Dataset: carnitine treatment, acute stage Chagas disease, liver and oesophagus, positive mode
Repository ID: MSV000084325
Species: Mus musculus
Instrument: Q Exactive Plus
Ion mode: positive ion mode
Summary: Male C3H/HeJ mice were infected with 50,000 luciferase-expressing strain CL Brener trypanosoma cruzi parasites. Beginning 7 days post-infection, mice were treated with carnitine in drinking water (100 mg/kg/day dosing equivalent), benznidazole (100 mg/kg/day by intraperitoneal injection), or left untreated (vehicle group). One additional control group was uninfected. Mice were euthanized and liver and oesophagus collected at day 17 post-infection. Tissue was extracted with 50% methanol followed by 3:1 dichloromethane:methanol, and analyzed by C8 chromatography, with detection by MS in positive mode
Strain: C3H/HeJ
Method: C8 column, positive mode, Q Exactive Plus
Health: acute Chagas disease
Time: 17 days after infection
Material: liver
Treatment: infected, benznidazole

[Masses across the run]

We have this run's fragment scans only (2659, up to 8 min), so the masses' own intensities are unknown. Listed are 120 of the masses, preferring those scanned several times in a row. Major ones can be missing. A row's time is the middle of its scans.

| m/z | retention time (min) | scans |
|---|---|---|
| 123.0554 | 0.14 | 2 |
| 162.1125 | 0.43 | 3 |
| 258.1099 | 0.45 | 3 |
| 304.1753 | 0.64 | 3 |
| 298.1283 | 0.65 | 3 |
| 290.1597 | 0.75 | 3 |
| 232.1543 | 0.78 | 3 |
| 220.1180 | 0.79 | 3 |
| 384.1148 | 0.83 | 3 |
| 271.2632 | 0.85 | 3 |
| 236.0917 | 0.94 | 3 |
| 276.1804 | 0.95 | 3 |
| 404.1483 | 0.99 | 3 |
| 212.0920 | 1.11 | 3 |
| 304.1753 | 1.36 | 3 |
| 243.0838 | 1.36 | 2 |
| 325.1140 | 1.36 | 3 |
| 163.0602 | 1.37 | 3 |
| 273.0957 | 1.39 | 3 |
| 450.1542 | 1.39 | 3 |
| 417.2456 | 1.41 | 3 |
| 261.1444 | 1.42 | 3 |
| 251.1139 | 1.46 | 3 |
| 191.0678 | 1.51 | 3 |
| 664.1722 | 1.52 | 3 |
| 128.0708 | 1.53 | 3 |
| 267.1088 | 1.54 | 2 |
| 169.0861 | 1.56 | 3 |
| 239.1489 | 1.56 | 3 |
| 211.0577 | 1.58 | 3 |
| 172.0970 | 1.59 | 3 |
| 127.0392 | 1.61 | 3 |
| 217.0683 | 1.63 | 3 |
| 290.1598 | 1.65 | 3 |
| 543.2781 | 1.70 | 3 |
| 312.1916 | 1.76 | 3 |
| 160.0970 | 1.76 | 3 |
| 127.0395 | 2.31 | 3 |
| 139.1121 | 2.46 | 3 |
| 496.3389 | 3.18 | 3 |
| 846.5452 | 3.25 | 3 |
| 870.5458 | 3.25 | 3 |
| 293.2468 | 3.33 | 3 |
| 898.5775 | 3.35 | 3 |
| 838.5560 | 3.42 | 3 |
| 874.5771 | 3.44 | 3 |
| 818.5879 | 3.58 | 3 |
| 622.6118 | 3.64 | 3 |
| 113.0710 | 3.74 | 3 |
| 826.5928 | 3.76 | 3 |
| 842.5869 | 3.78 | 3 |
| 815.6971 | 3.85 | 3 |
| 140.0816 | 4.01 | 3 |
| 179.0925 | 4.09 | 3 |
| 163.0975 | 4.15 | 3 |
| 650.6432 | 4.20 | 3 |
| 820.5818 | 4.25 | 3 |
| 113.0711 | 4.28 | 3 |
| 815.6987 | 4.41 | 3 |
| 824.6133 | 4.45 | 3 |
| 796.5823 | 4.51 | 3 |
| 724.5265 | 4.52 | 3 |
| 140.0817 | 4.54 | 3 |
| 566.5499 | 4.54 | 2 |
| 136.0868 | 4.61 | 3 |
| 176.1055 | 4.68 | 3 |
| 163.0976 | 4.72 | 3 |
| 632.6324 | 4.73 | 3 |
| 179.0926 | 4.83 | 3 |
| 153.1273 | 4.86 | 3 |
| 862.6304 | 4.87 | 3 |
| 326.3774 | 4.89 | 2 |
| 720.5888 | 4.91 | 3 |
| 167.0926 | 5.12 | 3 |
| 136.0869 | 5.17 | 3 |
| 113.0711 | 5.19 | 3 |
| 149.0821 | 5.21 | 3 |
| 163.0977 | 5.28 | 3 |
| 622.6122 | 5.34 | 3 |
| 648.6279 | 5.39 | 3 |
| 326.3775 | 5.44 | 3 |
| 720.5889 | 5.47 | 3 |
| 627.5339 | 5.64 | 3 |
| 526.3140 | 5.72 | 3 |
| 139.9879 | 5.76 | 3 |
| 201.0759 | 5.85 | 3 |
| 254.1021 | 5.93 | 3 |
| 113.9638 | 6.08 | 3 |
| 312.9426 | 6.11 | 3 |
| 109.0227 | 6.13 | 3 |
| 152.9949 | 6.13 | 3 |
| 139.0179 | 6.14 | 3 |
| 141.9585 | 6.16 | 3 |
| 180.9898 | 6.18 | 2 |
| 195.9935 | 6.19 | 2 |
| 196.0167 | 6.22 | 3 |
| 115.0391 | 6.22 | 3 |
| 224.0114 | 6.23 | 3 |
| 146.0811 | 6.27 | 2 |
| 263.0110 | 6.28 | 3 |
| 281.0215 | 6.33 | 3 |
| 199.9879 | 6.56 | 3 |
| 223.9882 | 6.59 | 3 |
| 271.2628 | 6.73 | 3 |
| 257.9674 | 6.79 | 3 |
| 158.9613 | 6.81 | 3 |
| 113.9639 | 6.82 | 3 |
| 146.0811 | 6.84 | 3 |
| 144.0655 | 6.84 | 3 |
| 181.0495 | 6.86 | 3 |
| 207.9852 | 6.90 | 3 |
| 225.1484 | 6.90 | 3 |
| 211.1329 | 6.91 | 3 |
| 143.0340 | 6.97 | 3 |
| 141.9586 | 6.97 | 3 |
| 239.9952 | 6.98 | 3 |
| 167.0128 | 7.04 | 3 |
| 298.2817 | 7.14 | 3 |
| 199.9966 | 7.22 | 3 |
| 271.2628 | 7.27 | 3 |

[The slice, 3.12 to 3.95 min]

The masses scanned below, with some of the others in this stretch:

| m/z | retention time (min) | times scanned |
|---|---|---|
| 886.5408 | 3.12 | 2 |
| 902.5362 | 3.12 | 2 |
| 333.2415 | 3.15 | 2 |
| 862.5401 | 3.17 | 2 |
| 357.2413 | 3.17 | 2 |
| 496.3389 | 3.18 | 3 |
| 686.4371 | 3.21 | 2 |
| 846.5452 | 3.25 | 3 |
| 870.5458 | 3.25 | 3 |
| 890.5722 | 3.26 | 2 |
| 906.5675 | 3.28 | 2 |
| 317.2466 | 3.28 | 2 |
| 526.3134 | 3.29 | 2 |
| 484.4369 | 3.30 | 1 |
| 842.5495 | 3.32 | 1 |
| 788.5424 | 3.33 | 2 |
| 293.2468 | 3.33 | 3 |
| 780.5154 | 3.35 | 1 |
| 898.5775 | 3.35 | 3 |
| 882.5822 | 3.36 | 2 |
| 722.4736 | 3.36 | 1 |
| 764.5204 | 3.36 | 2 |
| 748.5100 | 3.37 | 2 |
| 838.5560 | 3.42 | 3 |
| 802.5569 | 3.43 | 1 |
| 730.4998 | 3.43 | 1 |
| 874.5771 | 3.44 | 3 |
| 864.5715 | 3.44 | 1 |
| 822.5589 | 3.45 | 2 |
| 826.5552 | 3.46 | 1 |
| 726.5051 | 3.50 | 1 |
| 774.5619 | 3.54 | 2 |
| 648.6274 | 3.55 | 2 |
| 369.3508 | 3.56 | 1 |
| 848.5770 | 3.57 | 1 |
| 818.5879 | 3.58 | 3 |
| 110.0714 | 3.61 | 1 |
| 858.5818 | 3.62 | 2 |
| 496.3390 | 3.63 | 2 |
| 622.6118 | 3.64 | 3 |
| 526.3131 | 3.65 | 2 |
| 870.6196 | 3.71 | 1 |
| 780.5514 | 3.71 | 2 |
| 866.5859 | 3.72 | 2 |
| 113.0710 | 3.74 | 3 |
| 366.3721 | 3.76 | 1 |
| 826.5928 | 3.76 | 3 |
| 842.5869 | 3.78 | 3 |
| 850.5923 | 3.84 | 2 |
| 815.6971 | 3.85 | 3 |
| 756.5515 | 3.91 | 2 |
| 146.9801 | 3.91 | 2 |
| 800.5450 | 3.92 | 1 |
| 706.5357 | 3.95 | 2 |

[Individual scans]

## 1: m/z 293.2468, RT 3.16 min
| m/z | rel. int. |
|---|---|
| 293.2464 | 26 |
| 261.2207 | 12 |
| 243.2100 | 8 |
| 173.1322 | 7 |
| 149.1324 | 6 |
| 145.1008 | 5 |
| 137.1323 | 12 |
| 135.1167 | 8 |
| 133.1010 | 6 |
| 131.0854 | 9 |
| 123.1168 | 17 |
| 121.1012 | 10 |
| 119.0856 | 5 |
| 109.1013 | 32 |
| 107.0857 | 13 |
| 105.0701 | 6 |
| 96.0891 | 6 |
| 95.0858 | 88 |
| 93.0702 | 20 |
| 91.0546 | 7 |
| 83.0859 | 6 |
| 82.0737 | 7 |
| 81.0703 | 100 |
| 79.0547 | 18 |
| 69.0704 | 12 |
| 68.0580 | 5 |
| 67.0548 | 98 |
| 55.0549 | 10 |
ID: Tentatively the lipid FA 18:3 methyl ester (C19H32O2, [M+H]+).
Peak formulas, by exact mass:
293.2464 C19H33O2+ (precursor)
261.2207 C18H29O+ loss of CH4O
243.2100 C18H27+
149.1324 C11H17+
145.1008 C11H13+
137.1323 C10H17+
135.1167 C10H15+
133.1010 C10H13+
131.0854 C10H11+
123.1168 C9H15+
121.1012 C9H13+
119.0856 C9H11+
109.1013 C8H13+
107.0857 C8H11+
105.0701 C8H9+
95.0858 C7H11+
93.0702 C7H9+
91.0546 C7H7+
83.0859 C6H11+
81.0703 C6H9+
79.0547 C6H7+
69.0704 C5H9+
67.0548 C5H7+
55.0549 C4H7+

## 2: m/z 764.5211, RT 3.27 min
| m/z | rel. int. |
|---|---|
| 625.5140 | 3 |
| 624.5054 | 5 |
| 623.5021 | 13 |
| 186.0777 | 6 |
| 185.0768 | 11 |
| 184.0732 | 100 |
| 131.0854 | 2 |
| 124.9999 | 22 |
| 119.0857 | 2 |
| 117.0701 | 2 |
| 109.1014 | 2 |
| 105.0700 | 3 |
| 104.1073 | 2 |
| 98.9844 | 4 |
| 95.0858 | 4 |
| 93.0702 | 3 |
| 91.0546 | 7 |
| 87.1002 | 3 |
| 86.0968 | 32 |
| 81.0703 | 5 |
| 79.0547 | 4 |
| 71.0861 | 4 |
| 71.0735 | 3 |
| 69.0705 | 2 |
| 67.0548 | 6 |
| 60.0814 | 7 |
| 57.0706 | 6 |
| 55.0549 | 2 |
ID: Tentative composition C43H75NO8P+. Class: Glycerophospholipids.
Peak formulas, by exact mass:
184.0732 C5H15NO4P+
124.9999 C2H6O4P+
98.9844 H4O4P+
95.0858 C7H11+
91.0546 C7H7+
86.0968 C5H12N+
81.0703 C6H9+
79.0547 C6H7+
67.0548 C5H7+
60.0814 C3H10N+
57.0706 C4H9+

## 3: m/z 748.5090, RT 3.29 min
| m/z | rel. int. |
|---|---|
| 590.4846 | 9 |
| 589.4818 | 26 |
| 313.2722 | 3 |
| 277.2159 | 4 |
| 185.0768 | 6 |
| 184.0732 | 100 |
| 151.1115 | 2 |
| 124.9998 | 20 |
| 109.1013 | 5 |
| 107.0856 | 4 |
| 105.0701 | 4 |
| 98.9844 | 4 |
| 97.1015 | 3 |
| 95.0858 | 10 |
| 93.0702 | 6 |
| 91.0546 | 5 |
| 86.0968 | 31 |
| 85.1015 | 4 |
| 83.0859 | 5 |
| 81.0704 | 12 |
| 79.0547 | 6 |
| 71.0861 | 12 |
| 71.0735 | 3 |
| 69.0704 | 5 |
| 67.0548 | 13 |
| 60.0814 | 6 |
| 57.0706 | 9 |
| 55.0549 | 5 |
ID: Low-mass fragments fit 95.0858 C7H11+, 93.0702 C7H9+, 86.0968 C5H12N+, 81.0704 C6H9+, 79.0547 C6H7+, 71.0861 C5H11+, 69.0704 C5H9+, 67.0548 C5H7+, 60.0814 C3H10N+, 57.0706 C4H9+, 55.0549 C4H7+. Tentative formulas, best first: C39H75NO10P+ 0.33. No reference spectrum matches.

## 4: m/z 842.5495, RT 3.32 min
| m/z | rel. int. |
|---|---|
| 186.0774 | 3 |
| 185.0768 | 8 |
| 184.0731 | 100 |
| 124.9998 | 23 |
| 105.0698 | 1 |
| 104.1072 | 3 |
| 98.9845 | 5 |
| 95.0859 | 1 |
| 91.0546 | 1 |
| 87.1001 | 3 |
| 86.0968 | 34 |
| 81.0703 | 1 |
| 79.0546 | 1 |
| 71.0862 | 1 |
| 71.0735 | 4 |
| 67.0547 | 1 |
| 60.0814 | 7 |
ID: Tentative composition C43H82NNaO11P+. Another ion of the same compound would help confirm this.
Peak formulas, by exact mass:
86.0968 C5H12N+
60.0814 C3H10N+

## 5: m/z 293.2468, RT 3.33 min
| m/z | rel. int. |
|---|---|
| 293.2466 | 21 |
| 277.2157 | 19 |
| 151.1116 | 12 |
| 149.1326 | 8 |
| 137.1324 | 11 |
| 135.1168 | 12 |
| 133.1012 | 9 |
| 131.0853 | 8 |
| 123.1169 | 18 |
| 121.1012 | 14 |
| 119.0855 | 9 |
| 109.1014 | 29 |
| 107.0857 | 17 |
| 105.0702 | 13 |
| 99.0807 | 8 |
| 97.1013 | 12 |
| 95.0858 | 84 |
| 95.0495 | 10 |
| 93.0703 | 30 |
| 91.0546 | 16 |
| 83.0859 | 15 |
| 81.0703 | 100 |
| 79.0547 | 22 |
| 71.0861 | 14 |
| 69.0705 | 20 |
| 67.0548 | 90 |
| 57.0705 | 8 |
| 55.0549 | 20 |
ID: Tentatively the lipid FA 18:3 methyl ester (C19H32O2, [M+H]+).
Peak formulas, by exact mass:
293.2466 C19H33O2+ (precursor)
277.2157 C18H29O2+ loss of CH4
151.1116 C10H15O+
149.1326 C11H17+
137.1324 C10H17+
135.1168 C10H15+
133.1012 C10H13+
131.0853 C10H11+
123.1169 C9H15+
121.1012 C9H13+
119.0855 C9H11+
109.1014 C8H13+
107.0857 C8H11+
105.0702 C8H9+
99.0807 C6H11O+
97.1013 C7H13+
95.0858 C7H11+
95.0495 C6H7O+
93.0703 C7H9+
91.0546 C7H7+
83.0859 C6H11+
81.0703 C6H9+
79.0547 C6H7+
71.0861 C5H11+
69.0705 C5H9+
67.0548 C5H7+
57.0705 C4H9+
55.0549 C4H7+

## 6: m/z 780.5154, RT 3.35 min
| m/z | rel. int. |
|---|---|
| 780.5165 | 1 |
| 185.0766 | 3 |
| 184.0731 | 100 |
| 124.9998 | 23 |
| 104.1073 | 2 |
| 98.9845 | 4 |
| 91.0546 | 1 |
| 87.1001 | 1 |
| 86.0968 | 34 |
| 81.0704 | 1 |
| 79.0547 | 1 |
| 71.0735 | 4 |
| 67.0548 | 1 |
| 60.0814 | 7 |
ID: Low-mass fragments fit 86.0968 C5H12N+, 60.0814 C3H10N+. No formula scored well. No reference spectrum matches.

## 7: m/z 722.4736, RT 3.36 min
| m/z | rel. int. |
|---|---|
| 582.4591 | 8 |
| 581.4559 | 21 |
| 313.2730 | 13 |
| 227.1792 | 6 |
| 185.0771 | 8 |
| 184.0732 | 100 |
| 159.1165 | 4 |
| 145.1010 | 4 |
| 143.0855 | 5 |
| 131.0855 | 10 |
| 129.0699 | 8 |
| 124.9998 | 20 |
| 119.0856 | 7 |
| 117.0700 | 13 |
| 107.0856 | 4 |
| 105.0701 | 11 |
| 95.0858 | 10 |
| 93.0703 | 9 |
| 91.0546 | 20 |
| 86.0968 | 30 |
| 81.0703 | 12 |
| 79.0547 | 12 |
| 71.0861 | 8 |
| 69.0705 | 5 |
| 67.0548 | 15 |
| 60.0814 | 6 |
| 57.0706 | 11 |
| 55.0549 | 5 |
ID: Tentative composition C40H69NO8P+. Class: Glycerophospholipids.
Peak formulas, by exact mass:
313.2730 C19H37O3+
227.1792 C17H23+
184.0732 C5H15NO4P+
143.0855 C11H11+
131.0855 C10H11+
129.0699 C10H9+
124.9998 C2H6O4P+
119.0856 C9H11+
117.0700 C9H9+
105.0701 C8H9+
95.0858 C7H11+
93.0703 C7H9+
91.0546 C7H7+
86.0968 C5H12N+
81.0703 C6H9+
79.0547 C6H7+
71.0861 C5H11+
69.0705 C5H9+
67.0548 C5H7+
60.0814 C3H10N+
57.0706 C4H9+
55.0549 C4H7+

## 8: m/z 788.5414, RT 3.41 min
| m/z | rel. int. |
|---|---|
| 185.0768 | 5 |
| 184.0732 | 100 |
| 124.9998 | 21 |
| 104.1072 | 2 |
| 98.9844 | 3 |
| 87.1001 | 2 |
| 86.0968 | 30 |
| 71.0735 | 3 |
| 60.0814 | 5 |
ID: Likely the lipid PS 36:2 (C42H78NO10P, [M+H]+).
Peak formulas, by exact mass:
184.0732 C5H15NO4P+
124.9998 C2H6O4P+
86.0968 C5H12N+
60.0814 C3H10N+

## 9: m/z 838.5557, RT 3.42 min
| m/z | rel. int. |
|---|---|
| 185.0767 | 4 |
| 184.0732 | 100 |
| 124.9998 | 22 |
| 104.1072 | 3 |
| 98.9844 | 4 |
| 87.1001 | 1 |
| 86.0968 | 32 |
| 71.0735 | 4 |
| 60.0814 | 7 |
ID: Tentative composition C44H82NNaO10P+. Class: Glycerophospholipids. Another ion of the same compound would help confirm this.
Peak formulas, by exact mass:
86.0968 C5H12N+
60.0814 C3H10N+

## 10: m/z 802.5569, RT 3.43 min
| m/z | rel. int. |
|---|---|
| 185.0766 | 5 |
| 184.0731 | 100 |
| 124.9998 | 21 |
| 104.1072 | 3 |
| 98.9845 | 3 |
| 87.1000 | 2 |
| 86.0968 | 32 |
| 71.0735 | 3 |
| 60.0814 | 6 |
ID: Low-mass fragments fit 86.0968 C5H12N+, 60.0814 C3H10N+. No formula scored well. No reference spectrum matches.

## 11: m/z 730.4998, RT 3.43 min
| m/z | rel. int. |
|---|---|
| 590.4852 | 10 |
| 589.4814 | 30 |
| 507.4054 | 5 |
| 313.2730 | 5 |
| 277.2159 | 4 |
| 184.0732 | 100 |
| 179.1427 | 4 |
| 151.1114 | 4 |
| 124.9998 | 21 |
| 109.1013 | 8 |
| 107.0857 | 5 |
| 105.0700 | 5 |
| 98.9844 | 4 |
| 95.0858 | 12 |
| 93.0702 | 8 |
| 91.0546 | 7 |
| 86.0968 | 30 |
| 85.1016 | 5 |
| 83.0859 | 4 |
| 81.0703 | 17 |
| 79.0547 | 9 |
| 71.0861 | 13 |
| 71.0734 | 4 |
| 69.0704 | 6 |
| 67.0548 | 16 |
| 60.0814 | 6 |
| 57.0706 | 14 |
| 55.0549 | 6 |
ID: Mass differences fit C2H8NO4P to 589.4814. Tentative formulas, best first: C39H73NO9P+ 0.74. The first would be C39H72NO9P as [M+H]+. If C39H73NO9P+: assigned product ions: 589.4814 C37H65O5+, 507.4054 C31H55O5+, 313.2730 C19H37O3+, 277.2159 C18H29O2+, 184.0732 C5H15NO4P+, 179.1427 C12H19O+, 124.9998 C2H6O4P+, 109.1013 C8H13+, 107.0857 C8H11+, 105.0700 C8H9+, 98.9844 H4O4P+, 95.0858 C7H11+, 93.0702 C7H9+, 91.0546 C7H7+, 86.0968 C5H12N+, 85.1016 C6H13+, 83.0859 C6H11+, 81.0703 C6H9+, 79.0547 C6H7+, 71.0861 C5H11+, 69.0704 C5H9+, 67.0548 C5H7+, 60.0814 C3H10N+, 57.0706 C4H9+, 55.0549 C4H7+. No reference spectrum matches.

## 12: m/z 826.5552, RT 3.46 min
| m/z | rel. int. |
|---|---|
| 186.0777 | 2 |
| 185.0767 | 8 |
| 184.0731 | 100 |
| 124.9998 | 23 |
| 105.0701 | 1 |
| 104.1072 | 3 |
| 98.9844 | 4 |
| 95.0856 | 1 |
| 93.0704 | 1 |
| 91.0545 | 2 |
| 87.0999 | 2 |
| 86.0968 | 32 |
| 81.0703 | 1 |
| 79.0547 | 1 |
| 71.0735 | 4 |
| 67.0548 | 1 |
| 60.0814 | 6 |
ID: Tentative composition C43H82NNaO10P+. Another ion of the same compound would help confirm this.
Peak formulas, by exact mass:
86.0968 C5H12N+
60.0814 C3H10N+

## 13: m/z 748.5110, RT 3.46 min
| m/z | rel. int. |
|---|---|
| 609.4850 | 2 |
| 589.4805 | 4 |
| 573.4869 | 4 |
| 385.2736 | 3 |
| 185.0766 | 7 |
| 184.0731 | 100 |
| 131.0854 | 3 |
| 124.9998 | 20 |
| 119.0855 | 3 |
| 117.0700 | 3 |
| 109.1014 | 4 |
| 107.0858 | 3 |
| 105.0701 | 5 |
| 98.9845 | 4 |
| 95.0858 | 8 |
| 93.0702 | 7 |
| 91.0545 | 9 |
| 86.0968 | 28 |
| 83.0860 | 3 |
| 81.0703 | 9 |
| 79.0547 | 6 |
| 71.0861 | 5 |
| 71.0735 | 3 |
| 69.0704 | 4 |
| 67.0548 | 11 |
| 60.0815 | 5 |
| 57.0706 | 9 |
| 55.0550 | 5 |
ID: Tentative formulas, best first: C39H75NO10P+ 0.72. The first would be C39H74NO10P as [M+H]+. If C39H75NO10P+: fragments: 573.4869 C37H65O4+, 184.0731 C5H15NO4P+, 124.9998 C2H6O4P+, 105.0701 C8H9+, 95.0858 C7H11+, 93.0702 C7H9+, 91.0545 C7H7+, 86.0968 C5H12N+, 81.0703 C6H9+, 79.0547 C6H7+, 71.0861 C5H11+, 67.0548 C5H7+, 60.0815 C3H10N+, 57.0706 C4H9+, 55.0550 C4H7+. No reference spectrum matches.

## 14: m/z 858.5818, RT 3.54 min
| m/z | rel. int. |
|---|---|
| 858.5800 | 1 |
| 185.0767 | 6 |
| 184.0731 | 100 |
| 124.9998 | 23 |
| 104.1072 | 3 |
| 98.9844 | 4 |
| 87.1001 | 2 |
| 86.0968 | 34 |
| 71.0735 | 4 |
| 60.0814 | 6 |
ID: Tentative composition C46H85NO11P+. Class: Glycerophospholipids.
Peak formulas, by exact mass:
858.5800 C46H85NO11P+ (precursor)
184.0731 C5H15NO4P+
124.9998 C2H6O4P+
86.0968 C5H12N+
60.0814 C3H10N+

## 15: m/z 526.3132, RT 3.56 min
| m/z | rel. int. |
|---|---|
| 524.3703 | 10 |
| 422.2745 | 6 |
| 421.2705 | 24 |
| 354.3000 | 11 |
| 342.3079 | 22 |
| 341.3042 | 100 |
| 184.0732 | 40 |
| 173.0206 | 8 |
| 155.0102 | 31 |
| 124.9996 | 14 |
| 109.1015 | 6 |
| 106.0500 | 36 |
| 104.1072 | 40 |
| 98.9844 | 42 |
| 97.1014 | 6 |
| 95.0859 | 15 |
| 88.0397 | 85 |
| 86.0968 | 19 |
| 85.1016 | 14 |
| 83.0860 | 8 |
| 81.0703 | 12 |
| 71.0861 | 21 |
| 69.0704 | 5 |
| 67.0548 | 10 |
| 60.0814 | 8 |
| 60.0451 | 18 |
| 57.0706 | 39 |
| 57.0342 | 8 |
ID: Tentatively the lipid LPS 18:0 (C24H48NO9P, [M+H]+).
Peak formulas, by exact mass:
421.2705 C21H42O6P+
354.3000 C21H40NO3+
341.3042 C21H41O3+
184.0732 C5H15NO4P+
173.0206 C3H10O6P+
155.0102 C3H8O5P+
124.9996 C2H6O4P+
109.1015 C8H13+
106.0500 C3H8NO3+
104.1072 C5H14NO+
98.9844 H4O4P+
97.1014 C7H13+
95.0859 C7H11+
88.0397 C3H6NO2+
86.0968 C5H12N+
85.1016 C6H13+
83.0860 C6H11+
81.0703 C6H9+
71.0861 C5H11+
69.0704 C5H9+
67.0548 C5H7+
60.0814 C3H10N+
60.0451 C2H6NO+
57.0706 C4H9+
57.0342 C3H5O+

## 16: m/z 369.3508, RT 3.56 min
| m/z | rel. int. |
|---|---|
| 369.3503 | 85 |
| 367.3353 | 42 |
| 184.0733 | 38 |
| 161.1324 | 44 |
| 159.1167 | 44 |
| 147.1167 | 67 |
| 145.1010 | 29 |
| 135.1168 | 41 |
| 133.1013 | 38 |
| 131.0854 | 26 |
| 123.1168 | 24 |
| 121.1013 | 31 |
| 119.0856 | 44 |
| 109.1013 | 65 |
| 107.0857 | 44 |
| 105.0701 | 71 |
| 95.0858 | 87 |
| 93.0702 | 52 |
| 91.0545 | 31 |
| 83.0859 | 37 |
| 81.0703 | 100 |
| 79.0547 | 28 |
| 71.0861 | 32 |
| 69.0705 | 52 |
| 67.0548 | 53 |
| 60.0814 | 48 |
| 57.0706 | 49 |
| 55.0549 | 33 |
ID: Low-mass fragments fit 161.1324 C12H17+, 159.1167 C12H15+, 147.1167 C11H15+, 145.1010 C11H13+, 135.1168 C10H15+, 133.1013 C10H13+, 131.0854 C10H11+, 123.1168 C9H15+, 121.1013 C9H13+, 119.0856 C9H11+, 109.1013 C8H13+, 107.0857 C8H11+, 105.0701 C8H9+, 95.0858 C7H11+, 93.0702 C7H9+, 91.0545 C7H7+, 83.0859 C6H11+, 81.0703 C6H9+, 79.0547 C6H7+, 71.0861 C5H11+, 69.0705 C5H9+, 67.0548 C5H7+, 60.0814 C3H10N+, 57.0706 C4H9+, 55.0549 C4H7+. Commonly read as 91.0545 (benzyl or tropylium), though other structures fit. No formula scored well. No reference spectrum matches.

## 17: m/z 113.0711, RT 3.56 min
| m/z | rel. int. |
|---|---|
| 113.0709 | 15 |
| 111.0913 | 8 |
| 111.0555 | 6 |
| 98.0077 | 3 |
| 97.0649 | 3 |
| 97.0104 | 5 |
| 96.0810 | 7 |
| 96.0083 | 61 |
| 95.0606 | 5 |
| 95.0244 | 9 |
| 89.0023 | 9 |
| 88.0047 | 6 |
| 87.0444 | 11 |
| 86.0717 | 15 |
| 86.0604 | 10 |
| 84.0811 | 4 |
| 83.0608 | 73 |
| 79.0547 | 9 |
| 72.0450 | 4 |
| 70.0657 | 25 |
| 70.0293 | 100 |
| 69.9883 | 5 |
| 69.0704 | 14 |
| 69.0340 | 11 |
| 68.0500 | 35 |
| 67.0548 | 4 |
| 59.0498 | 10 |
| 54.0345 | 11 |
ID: Ion C5H9N2O+, likely [M+H]+ of C5H8N2O; structure open.
Peak formulas, by exact mass:
113.0709 C5H9N2O+ (precursor)
95.0606 C5H7N2+ loss of H2O
86.0604 C4H8NO+ loss of HCN
83.0608 C4H7N2+ loss of CH2O
72.0450 C3H6NO+ loss of C2H3N
70.0657 C4H8N+ loss of HNCO
70.0293 C3H4NO+ loss of C2H5N
69.0340 C4H5O+ loss of CH4N2
68.0500 C4H6N+ loss of CH3NO
59.0498 C3H7O+ loss of C2H2N2
54.0345 C3H4N+ loss of C2H5NO

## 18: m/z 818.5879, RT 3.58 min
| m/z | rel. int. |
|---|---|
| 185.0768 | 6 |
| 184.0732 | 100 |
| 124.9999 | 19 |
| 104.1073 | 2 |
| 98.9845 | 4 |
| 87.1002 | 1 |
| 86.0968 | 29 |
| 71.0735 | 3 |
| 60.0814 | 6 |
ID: Tentatively the lipid PC 36:2;O2 (C44H84NO10P, [M+H]+).
Peak formulas, by exact mass:
184.0732 C5H15NO4P+
124.9999 C2H6O4P+
86.0968 C5H12N+
60.0814 C3H10N+

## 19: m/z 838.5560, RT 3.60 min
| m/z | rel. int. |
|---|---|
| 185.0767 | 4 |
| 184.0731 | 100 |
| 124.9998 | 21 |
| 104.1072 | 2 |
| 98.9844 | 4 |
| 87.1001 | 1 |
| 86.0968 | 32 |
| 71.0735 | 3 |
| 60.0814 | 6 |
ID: Low-mass fragments fit 86.0968 C5H12N+, 60.0814 C3H10N+. No formula scored well. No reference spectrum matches.

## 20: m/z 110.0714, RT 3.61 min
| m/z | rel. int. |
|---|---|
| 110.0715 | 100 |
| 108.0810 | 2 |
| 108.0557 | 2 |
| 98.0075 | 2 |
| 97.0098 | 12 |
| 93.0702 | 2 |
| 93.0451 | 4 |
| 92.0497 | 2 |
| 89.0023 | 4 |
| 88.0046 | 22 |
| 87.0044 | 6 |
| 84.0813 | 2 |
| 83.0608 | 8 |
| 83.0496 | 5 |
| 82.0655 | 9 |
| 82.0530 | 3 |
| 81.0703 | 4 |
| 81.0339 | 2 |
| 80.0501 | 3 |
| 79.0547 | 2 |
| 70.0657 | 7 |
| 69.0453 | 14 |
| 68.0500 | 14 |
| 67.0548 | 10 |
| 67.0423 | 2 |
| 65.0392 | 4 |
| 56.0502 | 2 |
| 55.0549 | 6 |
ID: Composition C5H8N3+; not identified further.

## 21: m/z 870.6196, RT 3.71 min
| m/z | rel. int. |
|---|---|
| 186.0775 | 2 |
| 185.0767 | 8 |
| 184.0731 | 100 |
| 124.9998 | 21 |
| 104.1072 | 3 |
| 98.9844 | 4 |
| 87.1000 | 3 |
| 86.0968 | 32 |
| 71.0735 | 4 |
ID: Likely the lipid PC 40:4;O2 (C48H88NO10P, [M+H]+).
Peak formulas, by exact mass:
184.0731 C5H15NO4P+
124.9998 C2H6O4P+
86.0968 C5H12N+

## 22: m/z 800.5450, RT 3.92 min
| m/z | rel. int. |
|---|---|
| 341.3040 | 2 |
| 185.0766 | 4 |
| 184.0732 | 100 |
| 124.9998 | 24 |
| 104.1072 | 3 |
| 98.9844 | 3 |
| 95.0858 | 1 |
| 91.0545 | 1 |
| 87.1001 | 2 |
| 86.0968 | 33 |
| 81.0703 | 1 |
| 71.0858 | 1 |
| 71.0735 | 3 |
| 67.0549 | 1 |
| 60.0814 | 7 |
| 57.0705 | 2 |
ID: Ion C43H79NO10P+, likely [M+H]+ of C43H78NO10P; structure open. Class: Glycerophospholipids.
Peak formulas, by exact mass:
184.0732 C5H15NO4P+
124.9998 C2H6O4P+
86.0968 C5H12N+
60.0814 C3H10N+

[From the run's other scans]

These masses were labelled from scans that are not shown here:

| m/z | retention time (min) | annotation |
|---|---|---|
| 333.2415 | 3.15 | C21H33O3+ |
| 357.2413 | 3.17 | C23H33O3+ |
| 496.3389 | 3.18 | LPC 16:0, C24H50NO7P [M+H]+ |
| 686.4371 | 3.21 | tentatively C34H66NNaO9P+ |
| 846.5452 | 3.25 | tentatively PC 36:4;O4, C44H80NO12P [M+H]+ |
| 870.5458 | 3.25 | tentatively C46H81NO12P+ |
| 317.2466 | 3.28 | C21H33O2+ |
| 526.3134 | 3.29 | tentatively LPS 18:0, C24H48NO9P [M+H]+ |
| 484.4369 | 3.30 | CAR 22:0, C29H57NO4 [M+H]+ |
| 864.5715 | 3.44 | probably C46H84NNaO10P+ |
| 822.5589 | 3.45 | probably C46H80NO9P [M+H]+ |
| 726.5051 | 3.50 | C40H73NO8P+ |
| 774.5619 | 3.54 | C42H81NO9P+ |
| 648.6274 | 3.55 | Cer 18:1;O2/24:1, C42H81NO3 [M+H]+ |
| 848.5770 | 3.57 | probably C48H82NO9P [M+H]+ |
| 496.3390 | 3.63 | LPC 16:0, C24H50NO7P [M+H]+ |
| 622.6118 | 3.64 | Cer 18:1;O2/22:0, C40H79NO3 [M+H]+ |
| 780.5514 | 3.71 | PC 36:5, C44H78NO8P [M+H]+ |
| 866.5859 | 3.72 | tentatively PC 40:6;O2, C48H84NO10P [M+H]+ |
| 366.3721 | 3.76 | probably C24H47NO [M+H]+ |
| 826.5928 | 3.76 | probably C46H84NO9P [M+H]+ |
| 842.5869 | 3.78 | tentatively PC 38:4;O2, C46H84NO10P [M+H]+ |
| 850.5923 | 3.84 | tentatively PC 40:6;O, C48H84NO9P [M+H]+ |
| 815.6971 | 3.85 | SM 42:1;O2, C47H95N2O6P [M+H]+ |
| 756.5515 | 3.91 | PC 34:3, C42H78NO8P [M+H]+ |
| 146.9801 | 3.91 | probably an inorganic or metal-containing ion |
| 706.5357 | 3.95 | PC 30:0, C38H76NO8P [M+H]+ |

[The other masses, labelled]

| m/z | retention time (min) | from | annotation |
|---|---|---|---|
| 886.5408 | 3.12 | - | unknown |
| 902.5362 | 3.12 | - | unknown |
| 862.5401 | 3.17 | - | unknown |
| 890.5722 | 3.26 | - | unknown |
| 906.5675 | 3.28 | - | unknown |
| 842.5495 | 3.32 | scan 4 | tentatively C43H82NNaO11P+ |
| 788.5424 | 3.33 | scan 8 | likely PS 36:2, C42H78NO10P [M+H]+ |
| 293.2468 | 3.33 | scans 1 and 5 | tentatively FA 18:3 methyl ester, C19H32O2 [M+H]+ |
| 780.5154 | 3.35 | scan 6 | unknown |
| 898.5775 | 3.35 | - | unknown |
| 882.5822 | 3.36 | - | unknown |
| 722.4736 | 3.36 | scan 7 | tentatively C40H69NO8P+ |
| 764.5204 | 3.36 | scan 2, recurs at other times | tentatively C43H75NO8P+ (perhaps background, or a peak's tail) |
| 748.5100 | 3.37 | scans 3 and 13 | unknown |
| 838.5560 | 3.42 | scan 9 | tentatively C44H82NNaO10P+ |
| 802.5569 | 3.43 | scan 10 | unknown |
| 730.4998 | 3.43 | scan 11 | unknown |
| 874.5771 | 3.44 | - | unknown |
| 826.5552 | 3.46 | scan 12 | tentatively C43H82NNaO10P+ |
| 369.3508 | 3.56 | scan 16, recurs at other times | unknown (perhaps background, or a peak's tail) |
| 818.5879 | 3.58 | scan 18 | tentatively PC 36:2;O2, C44H84NO10P [M+H]+ |
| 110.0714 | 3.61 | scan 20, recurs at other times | probably C5H8N3+ (perhaps background, or a peak's tail) |
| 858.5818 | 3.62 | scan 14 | tentatively C46H85NO11P+ |
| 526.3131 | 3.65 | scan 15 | tentatively LPS 18:0, C24H48NO9P [M+H]+ |
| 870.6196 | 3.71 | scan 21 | likely PC 40:4;O2, C48H88NO10P [M+H]+ |
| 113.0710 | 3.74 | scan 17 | probably C5H8N2O [M+H]+ |
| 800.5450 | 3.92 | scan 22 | probably C43H78NO10P [M+H]+ |